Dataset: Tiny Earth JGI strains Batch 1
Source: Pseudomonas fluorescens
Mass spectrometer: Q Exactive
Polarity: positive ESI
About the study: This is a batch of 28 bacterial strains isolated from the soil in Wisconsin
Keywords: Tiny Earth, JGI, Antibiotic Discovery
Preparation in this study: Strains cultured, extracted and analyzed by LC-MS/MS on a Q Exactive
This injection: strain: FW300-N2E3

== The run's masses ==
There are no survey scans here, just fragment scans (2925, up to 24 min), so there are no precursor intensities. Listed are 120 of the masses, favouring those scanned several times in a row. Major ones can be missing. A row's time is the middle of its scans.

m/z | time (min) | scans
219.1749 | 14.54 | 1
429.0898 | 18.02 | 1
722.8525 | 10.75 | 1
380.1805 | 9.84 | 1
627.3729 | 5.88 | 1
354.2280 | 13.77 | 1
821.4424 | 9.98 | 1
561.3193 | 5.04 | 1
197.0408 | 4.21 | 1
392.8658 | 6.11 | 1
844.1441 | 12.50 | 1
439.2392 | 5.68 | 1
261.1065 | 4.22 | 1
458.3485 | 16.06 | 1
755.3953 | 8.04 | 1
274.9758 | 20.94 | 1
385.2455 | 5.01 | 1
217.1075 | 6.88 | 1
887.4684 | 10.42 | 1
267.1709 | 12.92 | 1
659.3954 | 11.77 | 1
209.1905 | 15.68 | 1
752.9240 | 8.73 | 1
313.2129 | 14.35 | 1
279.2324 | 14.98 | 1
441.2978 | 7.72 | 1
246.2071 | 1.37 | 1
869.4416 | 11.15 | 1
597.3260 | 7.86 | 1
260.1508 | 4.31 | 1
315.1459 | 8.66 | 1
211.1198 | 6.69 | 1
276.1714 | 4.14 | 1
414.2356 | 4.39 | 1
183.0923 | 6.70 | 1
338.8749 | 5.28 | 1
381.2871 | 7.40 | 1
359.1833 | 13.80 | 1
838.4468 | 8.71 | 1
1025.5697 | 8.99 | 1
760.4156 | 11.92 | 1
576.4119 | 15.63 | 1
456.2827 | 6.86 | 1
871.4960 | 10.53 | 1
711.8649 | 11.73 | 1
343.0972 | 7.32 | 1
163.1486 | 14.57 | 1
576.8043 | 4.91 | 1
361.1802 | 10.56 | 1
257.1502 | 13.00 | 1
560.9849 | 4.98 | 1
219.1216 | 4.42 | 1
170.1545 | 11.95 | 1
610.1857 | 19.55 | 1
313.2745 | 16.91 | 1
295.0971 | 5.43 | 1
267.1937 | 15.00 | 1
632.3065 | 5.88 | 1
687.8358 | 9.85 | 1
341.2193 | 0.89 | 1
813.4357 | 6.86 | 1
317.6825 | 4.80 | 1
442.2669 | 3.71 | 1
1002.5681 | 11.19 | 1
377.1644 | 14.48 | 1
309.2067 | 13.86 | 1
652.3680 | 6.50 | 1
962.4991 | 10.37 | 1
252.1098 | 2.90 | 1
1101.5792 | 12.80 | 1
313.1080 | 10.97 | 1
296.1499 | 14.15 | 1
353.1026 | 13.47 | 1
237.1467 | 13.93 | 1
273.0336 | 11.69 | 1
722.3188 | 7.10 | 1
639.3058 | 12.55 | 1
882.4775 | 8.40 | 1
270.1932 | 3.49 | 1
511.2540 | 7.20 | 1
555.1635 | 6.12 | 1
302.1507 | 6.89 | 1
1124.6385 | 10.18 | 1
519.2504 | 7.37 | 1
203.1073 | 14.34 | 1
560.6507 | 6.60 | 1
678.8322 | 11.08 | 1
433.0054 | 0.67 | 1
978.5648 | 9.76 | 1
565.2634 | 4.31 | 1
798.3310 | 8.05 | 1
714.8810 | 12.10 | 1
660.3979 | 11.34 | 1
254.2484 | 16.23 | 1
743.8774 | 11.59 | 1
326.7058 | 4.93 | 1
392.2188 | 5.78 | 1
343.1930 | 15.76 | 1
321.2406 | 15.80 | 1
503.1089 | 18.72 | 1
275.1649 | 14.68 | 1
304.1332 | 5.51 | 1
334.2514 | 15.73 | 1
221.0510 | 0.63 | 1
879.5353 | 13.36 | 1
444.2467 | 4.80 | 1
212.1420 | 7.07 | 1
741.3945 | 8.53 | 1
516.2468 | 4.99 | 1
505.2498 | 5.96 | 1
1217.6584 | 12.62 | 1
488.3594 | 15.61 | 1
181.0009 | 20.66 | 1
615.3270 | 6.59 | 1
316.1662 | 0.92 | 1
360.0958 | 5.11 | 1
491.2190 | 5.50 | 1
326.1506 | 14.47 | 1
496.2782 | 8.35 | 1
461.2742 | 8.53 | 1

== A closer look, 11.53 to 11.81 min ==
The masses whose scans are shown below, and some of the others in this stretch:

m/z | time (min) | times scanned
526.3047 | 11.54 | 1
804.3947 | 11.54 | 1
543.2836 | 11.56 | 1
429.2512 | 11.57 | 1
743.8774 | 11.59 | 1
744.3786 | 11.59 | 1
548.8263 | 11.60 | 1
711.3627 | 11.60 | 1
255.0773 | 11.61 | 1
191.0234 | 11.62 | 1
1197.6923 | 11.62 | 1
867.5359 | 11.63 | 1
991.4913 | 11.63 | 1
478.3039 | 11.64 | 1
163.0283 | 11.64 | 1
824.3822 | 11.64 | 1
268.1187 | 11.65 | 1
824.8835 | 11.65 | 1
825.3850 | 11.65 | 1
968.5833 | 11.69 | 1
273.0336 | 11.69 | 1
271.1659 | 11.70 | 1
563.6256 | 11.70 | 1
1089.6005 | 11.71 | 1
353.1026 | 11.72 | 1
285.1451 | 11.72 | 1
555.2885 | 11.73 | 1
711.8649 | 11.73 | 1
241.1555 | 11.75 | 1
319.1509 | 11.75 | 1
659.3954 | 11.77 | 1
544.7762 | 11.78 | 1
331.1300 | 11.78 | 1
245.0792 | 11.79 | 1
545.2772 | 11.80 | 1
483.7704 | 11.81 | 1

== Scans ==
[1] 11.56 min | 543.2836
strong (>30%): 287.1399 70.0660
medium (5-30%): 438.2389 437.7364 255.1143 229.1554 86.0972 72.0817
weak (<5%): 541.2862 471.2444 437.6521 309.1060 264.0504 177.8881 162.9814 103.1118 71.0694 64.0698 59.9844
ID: Best ion formula, uncertain: C28H39N4O7+.
Peak assignments: 70.0660 C4H8N+; 72.0817 C4H10N+; 86.0972 C5H12N+; 229.1554 C11H21N2O3+; 255.1143 C15H15N2O2+; 264.0504 C12H10NO6+; 287.1399 C16H19N2O3+

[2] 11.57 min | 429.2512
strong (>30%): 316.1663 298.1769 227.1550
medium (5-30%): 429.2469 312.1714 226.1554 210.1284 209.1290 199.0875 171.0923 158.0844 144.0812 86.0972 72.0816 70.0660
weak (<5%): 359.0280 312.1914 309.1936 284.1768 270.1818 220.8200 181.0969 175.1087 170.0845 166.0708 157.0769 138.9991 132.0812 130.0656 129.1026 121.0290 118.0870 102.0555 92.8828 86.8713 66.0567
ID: Best ion formula, uncertain: C23H33N4O4+.
Peak assignments: 70.0660 C4H8N+; 72.0816 C4H10N+; 86.0972 C5H12N+; 144.0812 C10H10N+; 158.0844 C10H10N2+•; 171.0923 C11H11N2+; 199.0875 C12H11N2O+; 209.1290 C11H17N2O2+; 210.1284 C15H16N+; 226.1554 C11H20N3O2+; 227.1550 C15H19N2+; 298.1769 C14H24N3O4+; 312.1714 C18H22N3O2+; 316.1663 C17H22N3O3+; 429.2469 precursor

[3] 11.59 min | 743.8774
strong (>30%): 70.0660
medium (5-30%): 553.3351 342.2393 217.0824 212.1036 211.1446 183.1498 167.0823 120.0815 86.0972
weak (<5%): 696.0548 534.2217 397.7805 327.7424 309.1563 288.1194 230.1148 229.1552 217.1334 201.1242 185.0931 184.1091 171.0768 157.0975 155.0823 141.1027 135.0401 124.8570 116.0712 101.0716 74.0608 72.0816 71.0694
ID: Small ions: 167.0823 C8H11N2O2+, 120.0815 C8H10N+, 86.0972 C5H12N+. Often a marker: 86.0972 (leucine or isoleucine immonium); isomers are possible. Formula: undetermined. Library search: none.

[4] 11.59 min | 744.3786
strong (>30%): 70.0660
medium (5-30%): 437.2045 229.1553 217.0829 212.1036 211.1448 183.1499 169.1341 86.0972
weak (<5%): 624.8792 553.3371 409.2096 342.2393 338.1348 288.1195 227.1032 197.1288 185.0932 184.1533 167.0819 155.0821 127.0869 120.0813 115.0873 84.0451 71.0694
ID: Small ions: 169.1341 C9H17N2O+, 86.0972 C5H12N+. Formula: undetermined. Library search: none.

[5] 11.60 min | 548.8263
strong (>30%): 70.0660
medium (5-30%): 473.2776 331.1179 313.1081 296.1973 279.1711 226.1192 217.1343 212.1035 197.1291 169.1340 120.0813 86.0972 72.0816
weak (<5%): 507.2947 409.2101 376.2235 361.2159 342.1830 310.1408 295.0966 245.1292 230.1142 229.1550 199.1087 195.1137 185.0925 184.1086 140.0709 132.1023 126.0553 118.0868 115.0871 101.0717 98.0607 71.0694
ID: Small ions: 169.1340 C9H17N2O+, 120.0813 C8H10N+, 86.0972 C5H12N+. Often a marker: 86.0972 (leucine or isoleucine immonium); isomers are possible. Formula: undetermined. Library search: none.

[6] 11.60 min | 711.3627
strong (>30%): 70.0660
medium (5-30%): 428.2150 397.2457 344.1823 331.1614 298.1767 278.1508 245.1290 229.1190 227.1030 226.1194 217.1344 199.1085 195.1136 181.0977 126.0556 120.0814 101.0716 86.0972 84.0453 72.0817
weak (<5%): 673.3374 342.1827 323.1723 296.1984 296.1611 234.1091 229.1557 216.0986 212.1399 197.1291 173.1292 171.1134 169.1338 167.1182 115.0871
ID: Small ions: 126.0556 C6H8NO2+, 120.0814 C8H10N+, 101.0716 C4H9N2O+, 86.0972 C5H12N+. Often a marker: 86.0972 (leucine or isoleucine immonium); isomers are possible. Formula: undetermined. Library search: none.

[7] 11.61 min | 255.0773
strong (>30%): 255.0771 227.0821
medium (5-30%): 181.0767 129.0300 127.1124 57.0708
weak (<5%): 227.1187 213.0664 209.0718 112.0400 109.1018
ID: Ion formula C14H11N2O3+; adduct and structure open.
Peak assignments: 129.0300 C4H5N2O3+; 181.0767 C12H9N2+ (C2H2O3 lost); 227.0821 C13H11N2O2+ (CO lost); 255.0771 precursor

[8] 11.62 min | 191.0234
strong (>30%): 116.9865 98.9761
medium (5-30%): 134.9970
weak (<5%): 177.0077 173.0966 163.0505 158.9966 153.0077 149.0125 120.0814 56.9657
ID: Reads as calcium adduct ion (CaC5H11O5+).

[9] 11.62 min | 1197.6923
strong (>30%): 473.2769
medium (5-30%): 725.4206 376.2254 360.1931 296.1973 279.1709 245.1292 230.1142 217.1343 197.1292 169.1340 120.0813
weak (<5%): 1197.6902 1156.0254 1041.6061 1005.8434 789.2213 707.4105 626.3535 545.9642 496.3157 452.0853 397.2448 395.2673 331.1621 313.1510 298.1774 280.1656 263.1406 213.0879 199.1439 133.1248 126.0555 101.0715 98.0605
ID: Best ion formula, uncertain: C58H93N12O15+.
Peak assignments: 120.0813 C8H10N+; 169.1340 C9H17N2O+; 197.1292 C10H17N2O2+; 217.1343 C13H17N2O+; 230.1142 C9H16N3O4+; 245.1292 C14H17N2O2+; 279.1709 C15H23N2O3+; 296.1973 C15H26N3O3+; 360.1931 C19H26N3O4+; 1197.6902 precursor

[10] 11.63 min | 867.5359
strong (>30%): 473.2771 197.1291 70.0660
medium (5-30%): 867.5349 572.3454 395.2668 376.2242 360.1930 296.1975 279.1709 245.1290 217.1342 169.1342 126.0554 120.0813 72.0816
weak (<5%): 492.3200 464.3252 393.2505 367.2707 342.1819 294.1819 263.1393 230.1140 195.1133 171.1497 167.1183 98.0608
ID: Best ion formula, uncertain: C45H71N8O9+.
Peak assignments: 70.0660 C4H8N+; 72.0816 C4H10N+; 120.0813 C8H10N+; 126.0554 C6H8NO2+; 169.1342 C9H17N2O+; 197.1291 C10H17N2O2+; 217.1342 C13H17N2O+; 245.1290 C14H17N2O2+; 279.1709 C15H23N2O3+; 296.1975 C15H26N3O3+; 360.1930 C19H26N3O4+; 376.2242 C20H30N3O4+; 395.2668 C20H35N4O4+; 572.3454 C30H46N5O6+; 867.5349 precursor

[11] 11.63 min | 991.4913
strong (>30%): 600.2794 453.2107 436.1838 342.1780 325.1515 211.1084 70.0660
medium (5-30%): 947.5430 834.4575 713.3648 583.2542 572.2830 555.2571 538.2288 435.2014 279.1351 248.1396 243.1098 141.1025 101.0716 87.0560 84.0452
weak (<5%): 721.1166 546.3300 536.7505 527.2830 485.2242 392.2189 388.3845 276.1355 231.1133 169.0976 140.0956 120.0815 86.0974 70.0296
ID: Best ion formula, uncertain: C48H67N10O13+.
Peak assignments: 70.0660 C4H8N+; 84.0452 C4H6NO+; 87.0560 C3H7N2O+; 101.0716 C4H9N2O+; 141.1025 C7H13N2O+; 211.1084 C10H15N2O3+; 231.1133 C13H15N2O2+; 243.1098 C9H15N4O4+; 248.1396 C13H18N3O2+; 279.1351 C14H19N2O4+

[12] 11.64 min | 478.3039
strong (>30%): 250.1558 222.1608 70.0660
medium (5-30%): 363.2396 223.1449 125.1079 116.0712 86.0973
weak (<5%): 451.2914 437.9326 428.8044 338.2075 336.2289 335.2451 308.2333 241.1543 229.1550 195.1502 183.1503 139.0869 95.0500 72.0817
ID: Likely formula C24H39N5O5 ([M+H]+, ion C24H40N5O5+).
Peak assignments: 70.0660 C4H8N+; 86.0973 C5H12N+; 116.0712 C5H10NO2+; 125.1079 C7H13N2+; 195.1502 C11H19N2O+; 222.1608 C12H20N3O+; 223.1449 C12H19N2O2+; 250.1558 C13H20N3O2+; 363.2396 C19H31N4O3+

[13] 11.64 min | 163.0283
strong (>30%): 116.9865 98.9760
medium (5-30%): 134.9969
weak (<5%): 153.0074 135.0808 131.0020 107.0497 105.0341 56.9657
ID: Reads as inorganic or metal-containing ion.

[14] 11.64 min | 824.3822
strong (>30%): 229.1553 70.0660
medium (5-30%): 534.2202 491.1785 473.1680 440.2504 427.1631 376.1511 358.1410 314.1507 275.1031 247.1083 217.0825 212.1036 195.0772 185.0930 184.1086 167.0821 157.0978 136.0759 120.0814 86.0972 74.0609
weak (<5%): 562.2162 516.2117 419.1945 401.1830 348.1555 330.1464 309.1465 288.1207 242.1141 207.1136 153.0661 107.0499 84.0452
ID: Small ions: 167.0821 C8H11N2O2+, 157.0978 C7H13N2O2+, 136.0759 C8H10NO+, 120.0814 C8H10N+, 86.0972 C5H12N+. Formula: undetermined. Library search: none.

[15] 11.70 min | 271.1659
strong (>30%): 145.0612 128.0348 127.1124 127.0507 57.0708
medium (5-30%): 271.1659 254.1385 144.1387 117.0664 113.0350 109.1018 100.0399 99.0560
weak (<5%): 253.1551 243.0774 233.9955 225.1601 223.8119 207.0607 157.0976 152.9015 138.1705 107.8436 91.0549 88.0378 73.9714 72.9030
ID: Ion formula C13H23N2O4+; adduct and structure open.
Peak assignments: 57.0708 C4H9+; 99.0560 C4H7N2O+; 100.0399 C4H6NO2+; 109.1018 C8H13+; 113.0350 C4H5N2O2+; 117.0664 C4H9N2O2+; 127.0507 C5H7N2O2+; 127.1124 C8H15O+; 128.0348 C5H6NO3+; 144.1387 C8H18NO+; 145.0612 C5H9N2O3+; 271.1659 precursor

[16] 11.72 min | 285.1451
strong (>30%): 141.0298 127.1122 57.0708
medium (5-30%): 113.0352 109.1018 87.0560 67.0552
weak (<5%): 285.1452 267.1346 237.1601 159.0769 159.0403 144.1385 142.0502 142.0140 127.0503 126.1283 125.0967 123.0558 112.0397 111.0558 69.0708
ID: Ion formula C13H21N2O5+; adduct and structure open.
Peak assignments: 57.0708 C4H9+; 67.0552 C5H7+; 87.0560 C3H7N2O+; 109.1018 C8H13+; 113.0352 C4H5N2O2+; 127.1122 C8H15O+; 141.0298 C5H5N2O3+; 142.0140 C5H4NO4+; 142.0502 C6H8NO3+; 159.0403 C5H7N2O4+; 267.1346 C13H19N2O4+ (H2O lost); 285.1452 precursor

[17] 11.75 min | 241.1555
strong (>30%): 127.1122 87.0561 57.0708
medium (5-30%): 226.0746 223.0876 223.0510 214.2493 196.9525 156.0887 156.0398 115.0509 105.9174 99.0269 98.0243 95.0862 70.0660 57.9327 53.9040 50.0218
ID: Likely formula C12H20N2O3 ([M+H]+, ion C12H21N2O3+).
Peak assignments: 57.0708 C4H9+; 70.0660 C4H8N+; 87.0561 C3H7N2O+; 95.0862 C7H11+; 98.0243 C4H4NO2+; 115.0509 C4H7N2O2+; 127.1122 C8H15O+
Chance of each structure for C12H20N2O3 [M+H]+: 0.14 CCCCCCCC(=O)NC1CC(=O)NC1=O (in silico); 0.86 something else

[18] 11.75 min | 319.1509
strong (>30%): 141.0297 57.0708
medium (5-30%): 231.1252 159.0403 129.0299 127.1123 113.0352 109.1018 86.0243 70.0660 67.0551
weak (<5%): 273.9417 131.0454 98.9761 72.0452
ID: Best ion formula, uncertain: C13H23N2O7+. Another ion of the same compound would help confirm this.
Peak assignments: 57.0708 C4H9+; 67.0551 C5H7+; 70.0660 C4H8N+; 86.0243 C3H4NO2+; 109.1018 C8H13+; 113.0352 C4H5N2O2+; 127.1123 C8H15O+; 129.0299 C4H5N2O3+; 141.0297 C5H5N2O3+; 159.0403 C5H7N2O4+

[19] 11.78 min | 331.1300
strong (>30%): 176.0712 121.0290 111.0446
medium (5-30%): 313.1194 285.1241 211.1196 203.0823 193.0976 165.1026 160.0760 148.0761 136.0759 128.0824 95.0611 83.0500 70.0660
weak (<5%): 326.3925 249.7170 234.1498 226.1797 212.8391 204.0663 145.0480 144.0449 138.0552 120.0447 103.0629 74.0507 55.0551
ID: Likely formula C17H18N2O5 ([M+H]+, ion C17H19N2O5+).
Peak assignments: 70.0660 C4H8N+; 83.0500 C5H7O+; 95.0611 C5H7N2+; 111.0446 C6H7O2+; 121.0290 C7H5O2+; 136.0759 C8H10NO+; 148.0761 C9H10NO+; 160.0760 C10H10NO+; 165.1026 C9H13N2O+; 176.0712 C10H10NO2+; 193.0976 C10H13N2O2+; 203.0823 C11H11N2O2+; 285.1241 C16H17N2O3+ (CH2O2 lost); 313.1194 C17H17N2O4+ (H2O lost)

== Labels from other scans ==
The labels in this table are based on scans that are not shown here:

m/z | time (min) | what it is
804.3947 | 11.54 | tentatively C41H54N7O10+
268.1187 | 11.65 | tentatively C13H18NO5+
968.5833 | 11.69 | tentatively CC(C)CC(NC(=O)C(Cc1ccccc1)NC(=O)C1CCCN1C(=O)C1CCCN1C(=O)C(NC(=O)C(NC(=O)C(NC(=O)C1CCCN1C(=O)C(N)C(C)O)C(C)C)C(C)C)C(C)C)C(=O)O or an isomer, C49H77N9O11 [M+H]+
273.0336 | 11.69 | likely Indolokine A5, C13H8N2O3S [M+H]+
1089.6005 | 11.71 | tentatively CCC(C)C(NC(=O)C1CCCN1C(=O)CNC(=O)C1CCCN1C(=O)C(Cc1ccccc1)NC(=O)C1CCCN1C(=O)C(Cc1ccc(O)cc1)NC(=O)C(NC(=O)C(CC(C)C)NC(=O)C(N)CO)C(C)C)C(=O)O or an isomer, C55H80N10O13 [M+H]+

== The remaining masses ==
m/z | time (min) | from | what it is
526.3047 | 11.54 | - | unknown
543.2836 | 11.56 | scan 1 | tentatively C28H39N4O7+
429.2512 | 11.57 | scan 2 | tentatively C23H33N4O4+
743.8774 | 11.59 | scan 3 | unknown
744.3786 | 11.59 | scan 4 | unknown
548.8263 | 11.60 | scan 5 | unknown
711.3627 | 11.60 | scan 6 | unknown
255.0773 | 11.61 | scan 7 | C14H11N2O3+
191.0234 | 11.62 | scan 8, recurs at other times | probably a calcium adduct ion (perhaps background, or a peak's tail)
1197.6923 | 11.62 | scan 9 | tentatively C58H93N12O15+
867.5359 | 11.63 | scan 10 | tentatively C45H71N8O9+
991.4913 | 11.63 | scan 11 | tentatively C48H67N10O13+
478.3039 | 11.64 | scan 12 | probably C24H39N5O5 [M+H]+
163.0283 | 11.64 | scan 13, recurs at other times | probably an inorganic or metal-containing ion (perhaps background, or a peak's tail)
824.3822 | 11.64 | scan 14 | unknown
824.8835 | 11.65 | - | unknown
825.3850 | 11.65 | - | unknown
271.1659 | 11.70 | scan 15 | C13H23N2O4+
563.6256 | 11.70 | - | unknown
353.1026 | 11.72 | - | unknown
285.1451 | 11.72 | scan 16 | C13H21N2O5+
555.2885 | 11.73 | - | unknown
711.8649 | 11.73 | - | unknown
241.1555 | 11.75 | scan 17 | probably C12H20N2O3 [M+H]+
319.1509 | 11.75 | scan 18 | tentatively C13H23N2O7+
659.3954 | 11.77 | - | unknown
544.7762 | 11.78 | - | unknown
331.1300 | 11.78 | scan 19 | probably C17H18N2O5 [M+H]+
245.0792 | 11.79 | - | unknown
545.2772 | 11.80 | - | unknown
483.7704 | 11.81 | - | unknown